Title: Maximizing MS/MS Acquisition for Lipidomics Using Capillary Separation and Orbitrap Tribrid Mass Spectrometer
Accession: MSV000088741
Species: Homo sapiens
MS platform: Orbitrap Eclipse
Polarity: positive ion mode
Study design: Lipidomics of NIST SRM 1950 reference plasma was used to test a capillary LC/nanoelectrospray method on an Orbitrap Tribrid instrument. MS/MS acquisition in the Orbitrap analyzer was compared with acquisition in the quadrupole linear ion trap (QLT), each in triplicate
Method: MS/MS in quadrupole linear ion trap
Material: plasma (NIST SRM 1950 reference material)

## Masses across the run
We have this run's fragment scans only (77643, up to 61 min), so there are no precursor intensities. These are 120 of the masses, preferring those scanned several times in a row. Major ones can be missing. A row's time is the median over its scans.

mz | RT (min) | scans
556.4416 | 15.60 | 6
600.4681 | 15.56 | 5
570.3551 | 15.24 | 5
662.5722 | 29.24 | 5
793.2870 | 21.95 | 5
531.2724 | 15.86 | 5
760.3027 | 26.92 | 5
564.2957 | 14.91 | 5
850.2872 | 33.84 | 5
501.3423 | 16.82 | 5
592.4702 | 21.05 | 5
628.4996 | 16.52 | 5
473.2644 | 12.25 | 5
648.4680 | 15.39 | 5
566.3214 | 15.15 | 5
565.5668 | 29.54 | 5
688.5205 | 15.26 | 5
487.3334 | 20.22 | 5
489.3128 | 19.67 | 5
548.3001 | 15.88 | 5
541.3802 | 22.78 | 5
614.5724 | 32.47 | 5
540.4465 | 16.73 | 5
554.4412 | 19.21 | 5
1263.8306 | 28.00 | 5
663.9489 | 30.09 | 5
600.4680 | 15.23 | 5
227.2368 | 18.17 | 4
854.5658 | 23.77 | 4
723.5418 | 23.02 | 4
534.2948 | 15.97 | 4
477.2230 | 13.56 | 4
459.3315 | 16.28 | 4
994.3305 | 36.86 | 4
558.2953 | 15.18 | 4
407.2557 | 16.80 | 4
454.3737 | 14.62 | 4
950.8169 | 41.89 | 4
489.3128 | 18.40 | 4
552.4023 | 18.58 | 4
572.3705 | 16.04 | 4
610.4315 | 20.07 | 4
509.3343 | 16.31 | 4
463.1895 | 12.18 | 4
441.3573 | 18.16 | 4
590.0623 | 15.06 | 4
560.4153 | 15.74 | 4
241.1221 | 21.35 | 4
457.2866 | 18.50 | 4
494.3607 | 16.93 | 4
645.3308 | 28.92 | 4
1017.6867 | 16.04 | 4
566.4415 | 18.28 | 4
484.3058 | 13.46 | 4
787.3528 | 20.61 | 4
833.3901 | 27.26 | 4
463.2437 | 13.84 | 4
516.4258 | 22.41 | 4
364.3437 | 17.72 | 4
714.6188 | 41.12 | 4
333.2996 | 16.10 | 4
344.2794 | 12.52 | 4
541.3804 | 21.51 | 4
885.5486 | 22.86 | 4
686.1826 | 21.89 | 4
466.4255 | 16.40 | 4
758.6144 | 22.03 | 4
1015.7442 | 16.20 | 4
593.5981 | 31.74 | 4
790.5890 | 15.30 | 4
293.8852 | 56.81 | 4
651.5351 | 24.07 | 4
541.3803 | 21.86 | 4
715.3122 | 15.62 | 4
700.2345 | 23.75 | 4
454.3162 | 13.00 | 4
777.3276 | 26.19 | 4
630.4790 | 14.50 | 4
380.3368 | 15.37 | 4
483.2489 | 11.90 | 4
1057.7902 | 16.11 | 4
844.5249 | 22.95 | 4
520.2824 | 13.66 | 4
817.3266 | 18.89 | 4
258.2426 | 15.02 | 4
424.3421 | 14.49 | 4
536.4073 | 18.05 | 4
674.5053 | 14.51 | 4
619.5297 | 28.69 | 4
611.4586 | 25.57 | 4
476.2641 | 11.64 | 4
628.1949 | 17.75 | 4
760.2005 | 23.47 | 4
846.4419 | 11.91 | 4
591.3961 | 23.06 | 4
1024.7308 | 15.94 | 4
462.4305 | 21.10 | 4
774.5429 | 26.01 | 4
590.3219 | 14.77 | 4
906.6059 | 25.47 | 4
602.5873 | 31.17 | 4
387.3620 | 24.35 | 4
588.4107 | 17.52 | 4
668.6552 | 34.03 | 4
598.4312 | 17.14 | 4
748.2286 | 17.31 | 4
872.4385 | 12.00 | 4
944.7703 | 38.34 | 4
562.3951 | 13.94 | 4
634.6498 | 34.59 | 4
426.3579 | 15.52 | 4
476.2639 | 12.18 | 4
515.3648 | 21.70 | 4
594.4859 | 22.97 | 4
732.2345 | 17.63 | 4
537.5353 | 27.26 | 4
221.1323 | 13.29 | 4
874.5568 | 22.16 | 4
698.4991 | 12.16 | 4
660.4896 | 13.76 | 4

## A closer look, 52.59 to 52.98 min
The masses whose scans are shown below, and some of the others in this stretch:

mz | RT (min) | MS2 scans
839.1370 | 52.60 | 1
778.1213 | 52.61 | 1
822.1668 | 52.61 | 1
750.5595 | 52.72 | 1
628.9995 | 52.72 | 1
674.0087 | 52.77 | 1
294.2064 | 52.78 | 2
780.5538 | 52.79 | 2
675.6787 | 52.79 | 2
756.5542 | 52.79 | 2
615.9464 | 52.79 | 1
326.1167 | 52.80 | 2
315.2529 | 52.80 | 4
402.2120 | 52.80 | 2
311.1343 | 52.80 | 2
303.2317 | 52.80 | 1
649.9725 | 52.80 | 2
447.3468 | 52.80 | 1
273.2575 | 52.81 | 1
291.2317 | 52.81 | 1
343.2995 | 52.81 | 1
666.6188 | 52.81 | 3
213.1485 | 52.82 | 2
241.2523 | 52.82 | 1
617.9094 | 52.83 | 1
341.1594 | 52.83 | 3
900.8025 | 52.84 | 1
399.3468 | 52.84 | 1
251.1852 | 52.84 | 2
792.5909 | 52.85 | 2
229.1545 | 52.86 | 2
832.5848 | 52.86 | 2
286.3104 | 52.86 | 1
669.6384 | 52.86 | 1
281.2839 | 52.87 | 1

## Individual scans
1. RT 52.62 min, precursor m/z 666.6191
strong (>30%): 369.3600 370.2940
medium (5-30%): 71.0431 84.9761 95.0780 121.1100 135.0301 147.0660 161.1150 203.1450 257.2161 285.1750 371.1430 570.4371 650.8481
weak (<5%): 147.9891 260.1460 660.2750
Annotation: Unknown.

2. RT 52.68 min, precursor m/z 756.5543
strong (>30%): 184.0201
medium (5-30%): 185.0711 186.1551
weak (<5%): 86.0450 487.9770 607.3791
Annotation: Ion formula probably C42H79NO8P+.

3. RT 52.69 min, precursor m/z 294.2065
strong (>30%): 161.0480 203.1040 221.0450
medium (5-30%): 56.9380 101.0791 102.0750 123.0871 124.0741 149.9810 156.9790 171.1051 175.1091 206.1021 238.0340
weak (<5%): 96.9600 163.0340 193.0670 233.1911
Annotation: Ion formula probably C17H28NO3+. Some main peaks are unassigned, so the spectrum may be mixed.

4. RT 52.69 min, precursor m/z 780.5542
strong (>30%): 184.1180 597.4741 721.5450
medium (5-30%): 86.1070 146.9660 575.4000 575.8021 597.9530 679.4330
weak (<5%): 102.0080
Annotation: Ion formula probably C44H79NO8P+. This scan alone may not settle the call. Some main peaks are unassigned, so the spectrum may be mixed.

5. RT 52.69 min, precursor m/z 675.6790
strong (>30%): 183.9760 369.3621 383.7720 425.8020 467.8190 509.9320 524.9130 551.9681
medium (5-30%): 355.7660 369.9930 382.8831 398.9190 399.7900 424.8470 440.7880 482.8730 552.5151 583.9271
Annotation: Likely inorganic or metal-containing ion.

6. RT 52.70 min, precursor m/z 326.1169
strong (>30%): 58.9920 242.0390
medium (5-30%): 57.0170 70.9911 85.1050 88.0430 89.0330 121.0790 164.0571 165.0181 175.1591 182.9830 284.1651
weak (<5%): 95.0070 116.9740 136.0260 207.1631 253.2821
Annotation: Ion formula probably C14H20N3O4S+.

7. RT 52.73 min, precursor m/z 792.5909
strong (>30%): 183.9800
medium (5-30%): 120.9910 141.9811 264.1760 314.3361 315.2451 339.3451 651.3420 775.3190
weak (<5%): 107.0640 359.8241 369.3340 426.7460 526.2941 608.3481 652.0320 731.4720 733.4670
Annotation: Ion formula probably C46H83NO7P+.

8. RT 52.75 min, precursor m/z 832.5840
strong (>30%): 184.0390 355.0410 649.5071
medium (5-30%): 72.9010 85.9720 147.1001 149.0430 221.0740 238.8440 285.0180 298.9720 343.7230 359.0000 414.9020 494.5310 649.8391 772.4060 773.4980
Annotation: Probably PC 38:4, C46H84NO8P, as [M+Na]+. Another ion of the same compound would help confirm this.
Peak formulas, by exact mass:
184.0390 C11H6NO2+

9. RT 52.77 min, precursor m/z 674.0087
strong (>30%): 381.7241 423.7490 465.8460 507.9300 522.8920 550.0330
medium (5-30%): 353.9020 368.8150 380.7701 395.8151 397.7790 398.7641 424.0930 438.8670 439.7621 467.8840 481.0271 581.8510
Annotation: Likely inorganic or metal-containing ion.

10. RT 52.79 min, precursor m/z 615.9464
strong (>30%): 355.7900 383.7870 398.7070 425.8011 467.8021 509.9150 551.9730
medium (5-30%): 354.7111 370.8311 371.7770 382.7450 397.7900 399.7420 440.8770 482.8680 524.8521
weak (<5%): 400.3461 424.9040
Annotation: Likely inorganic or metal-containing ion.

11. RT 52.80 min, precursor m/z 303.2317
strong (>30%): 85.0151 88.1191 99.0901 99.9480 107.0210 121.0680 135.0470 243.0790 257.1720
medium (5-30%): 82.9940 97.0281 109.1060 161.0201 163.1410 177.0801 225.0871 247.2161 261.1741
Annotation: Ion formula probably C20H31O2+. Some main peaks are unassigned, so the spectrum may be mixed.

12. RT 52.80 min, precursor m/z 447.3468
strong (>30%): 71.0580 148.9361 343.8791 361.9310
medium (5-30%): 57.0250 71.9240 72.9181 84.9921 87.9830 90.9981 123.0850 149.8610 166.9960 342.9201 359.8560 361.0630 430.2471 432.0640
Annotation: Ion formula probably C28H47O4+. Some main peaks are unassigned, so the spectrum may be mixed.

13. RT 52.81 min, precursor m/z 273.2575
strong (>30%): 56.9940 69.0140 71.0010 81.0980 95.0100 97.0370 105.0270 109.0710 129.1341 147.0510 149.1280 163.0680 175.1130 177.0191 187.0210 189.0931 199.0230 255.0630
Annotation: No annotation.

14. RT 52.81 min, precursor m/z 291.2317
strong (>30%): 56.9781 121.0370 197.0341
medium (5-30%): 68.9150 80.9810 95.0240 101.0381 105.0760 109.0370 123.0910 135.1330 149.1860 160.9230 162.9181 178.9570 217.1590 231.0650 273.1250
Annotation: Ion formula probably C19H31O2+. Some main peaks are unassigned, so the spectrum may be mixed.

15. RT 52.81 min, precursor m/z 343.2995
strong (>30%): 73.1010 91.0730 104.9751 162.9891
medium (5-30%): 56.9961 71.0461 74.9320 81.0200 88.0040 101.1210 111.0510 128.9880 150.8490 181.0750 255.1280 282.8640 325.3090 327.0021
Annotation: No confident match or formula.

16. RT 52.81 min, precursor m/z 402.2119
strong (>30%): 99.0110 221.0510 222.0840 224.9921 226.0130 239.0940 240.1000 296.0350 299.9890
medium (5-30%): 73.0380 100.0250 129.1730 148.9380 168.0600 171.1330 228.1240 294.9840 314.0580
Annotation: Likely siloxane background ion. This scan alone may not settle the call.

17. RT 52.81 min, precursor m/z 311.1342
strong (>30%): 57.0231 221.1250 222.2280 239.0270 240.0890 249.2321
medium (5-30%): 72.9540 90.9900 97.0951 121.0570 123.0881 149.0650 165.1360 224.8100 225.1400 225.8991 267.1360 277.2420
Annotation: Likely siloxane background ion. This scan alone may not settle the call.

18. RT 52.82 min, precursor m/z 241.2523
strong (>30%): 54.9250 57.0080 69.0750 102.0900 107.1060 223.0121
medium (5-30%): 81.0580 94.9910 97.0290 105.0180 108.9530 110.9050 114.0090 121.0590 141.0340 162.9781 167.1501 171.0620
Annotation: No confident match or formula.

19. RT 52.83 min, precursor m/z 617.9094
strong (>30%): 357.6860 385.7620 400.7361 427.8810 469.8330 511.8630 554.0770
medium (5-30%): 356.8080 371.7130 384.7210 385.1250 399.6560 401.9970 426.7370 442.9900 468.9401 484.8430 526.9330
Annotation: Likely inorganic or metal-containing ion.

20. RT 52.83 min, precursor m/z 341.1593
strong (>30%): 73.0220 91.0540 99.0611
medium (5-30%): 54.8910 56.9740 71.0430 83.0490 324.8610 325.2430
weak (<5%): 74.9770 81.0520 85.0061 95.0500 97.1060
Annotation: No confident match or formula.

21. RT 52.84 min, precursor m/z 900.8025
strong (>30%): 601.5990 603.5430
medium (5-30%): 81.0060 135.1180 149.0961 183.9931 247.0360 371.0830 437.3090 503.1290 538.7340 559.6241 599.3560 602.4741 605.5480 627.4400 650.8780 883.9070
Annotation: Ion formula probably C57H106NO6+.

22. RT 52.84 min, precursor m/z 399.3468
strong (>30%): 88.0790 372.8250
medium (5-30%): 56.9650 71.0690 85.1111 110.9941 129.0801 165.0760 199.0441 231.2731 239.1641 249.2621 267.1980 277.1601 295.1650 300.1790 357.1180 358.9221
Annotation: Ion formula probably C24H47O4+. Some main peaks are unassigned, so the spectrum may be mixed.

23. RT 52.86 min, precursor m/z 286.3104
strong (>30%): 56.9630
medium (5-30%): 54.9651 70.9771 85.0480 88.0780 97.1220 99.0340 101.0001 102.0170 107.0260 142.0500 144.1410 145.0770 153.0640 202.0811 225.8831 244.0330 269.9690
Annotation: Ion formula probably C18H40NO+. Some main peaks are unassigned, so the spectrum may be mixed.

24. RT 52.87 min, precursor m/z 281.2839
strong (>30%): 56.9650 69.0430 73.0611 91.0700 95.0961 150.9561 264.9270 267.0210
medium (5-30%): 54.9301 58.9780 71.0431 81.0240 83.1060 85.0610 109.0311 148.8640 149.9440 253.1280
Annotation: Unassigned.

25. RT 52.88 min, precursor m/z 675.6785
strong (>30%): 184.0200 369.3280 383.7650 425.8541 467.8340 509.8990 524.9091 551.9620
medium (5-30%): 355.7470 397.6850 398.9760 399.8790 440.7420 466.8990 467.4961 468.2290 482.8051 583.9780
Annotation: Likely inorganic or metal-containing ion.

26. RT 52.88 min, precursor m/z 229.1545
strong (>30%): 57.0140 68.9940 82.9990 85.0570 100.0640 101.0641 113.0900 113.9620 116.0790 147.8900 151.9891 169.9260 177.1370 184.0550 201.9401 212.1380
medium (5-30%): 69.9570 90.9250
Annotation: Ion formula probably C11H21N2O3+. This scan alone may not settle the call. Some main peaks are unassigned, so the spectrum may be mixed.

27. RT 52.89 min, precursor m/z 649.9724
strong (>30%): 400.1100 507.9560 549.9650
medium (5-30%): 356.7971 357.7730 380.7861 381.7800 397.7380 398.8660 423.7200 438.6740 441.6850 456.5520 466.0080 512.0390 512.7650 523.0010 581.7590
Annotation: Likely inorganic or metal-containing ion.

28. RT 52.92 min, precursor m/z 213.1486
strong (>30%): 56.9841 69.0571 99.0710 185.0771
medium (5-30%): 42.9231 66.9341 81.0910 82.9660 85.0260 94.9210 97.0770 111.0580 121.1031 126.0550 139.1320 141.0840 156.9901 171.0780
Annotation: No confident match or formula.

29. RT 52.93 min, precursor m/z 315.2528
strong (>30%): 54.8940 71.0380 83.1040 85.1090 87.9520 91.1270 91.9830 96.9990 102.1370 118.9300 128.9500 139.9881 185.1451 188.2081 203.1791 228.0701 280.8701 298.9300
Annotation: Ion formula probably C18H35O4+. Some main peaks are unassigned, so the spectrum may be mixed.

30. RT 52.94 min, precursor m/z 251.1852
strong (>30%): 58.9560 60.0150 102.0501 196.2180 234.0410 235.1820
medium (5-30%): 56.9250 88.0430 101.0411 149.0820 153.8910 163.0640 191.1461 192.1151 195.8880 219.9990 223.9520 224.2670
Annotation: Unassigned.

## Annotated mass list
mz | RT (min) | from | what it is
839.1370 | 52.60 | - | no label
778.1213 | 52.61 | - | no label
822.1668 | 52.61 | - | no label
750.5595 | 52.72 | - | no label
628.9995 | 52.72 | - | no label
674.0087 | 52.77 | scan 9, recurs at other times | probably an inorganic or metal-containing ion (perhaps background, or a peak's tail)
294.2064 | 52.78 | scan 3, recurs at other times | tentatively C17H28NO3+ (the spectrum may be mixed) (perhaps background, or a peak's tail)
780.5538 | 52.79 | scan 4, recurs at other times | tentatively C44H79NO8P+ (the spectrum may be mixed) (perhaps background, or a peak's tail)
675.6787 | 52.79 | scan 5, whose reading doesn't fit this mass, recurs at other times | no label (perhaps background, or a peak's tail)
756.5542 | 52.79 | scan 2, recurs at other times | tentatively C42H79NO8P+ (perhaps background, or a peak's tail)
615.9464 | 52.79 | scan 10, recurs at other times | probably an inorganic or metal-containing ion (perhaps background, or a peak's tail)
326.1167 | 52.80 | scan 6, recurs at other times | tentatively C14H20N3O4S+ (perhaps background, or a peak's tail)
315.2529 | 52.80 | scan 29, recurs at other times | tentatively C18H35O4+ (the spectrum may be mixed) (perhaps background, or a peak's tail)
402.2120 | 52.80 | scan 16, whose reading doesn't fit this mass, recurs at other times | no label (perhaps background, or a peak's tail)
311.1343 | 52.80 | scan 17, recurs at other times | probably a siloxane background ion (perhaps background, or a peak's tail)
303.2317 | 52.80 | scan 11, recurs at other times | tentatively C20H31O2+ (the spectrum may be mixed) (perhaps background, or a peak's tail)
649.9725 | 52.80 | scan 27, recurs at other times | probably an inorganic or metal-containing ion (perhaps background, or a peak's tail)
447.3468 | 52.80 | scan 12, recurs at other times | tentatively C28H47O4+ (the spectrum may be mixed) (perhaps background, or a peak's tail)
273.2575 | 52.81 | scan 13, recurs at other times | no label (perhaps background, or a peak's tail)
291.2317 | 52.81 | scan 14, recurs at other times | tentatively C19H31O2+ (the spectrum may be mixed) (perhaps background, or a peak's tail)
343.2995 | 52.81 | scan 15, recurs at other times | no label (perhaps background, or a peak's tail)
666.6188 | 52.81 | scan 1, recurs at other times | no label (perhaps background, or a peak's tail)
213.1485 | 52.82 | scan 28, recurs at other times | no label (perhaps background, or a peak's tail)
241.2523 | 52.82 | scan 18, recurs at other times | no label (perhaps background, or a peak's tail)
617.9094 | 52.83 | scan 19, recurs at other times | probably an inorganic or metal-containing ion (perhaps background, or a peak's tail)
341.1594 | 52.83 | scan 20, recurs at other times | no label (perhaps background, or a peak's tail)
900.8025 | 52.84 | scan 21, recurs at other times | tentatively C57H106NO6+ (perhaps background, or a peak's tail)
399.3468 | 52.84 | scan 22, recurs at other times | tentatively C24H47O4+ (the spectrum may be mixed) (perhaps background, or a peak's tail)
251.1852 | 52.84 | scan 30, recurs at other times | no label (perhaps background, or a peak's tail)
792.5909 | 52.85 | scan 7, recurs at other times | tentatively C46H83NO7P+ (perhaps background, or a peak's tail)
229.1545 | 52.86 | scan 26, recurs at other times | tentatively C11H21N2O3+ (the spectrum may be mixed) (perhaps background, or a peak's tail)
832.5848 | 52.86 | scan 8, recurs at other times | likely PC 38:4, C46H84NO8P [M+Na]+ (perhaps background, or a peak's tail)
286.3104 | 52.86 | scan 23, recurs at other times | tentatively C18H40NO+ (the spectrum may be mixed) (perhaps background, or a peak's tail)
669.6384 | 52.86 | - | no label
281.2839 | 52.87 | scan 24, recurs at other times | no label (perhaps background, or a peak's tail)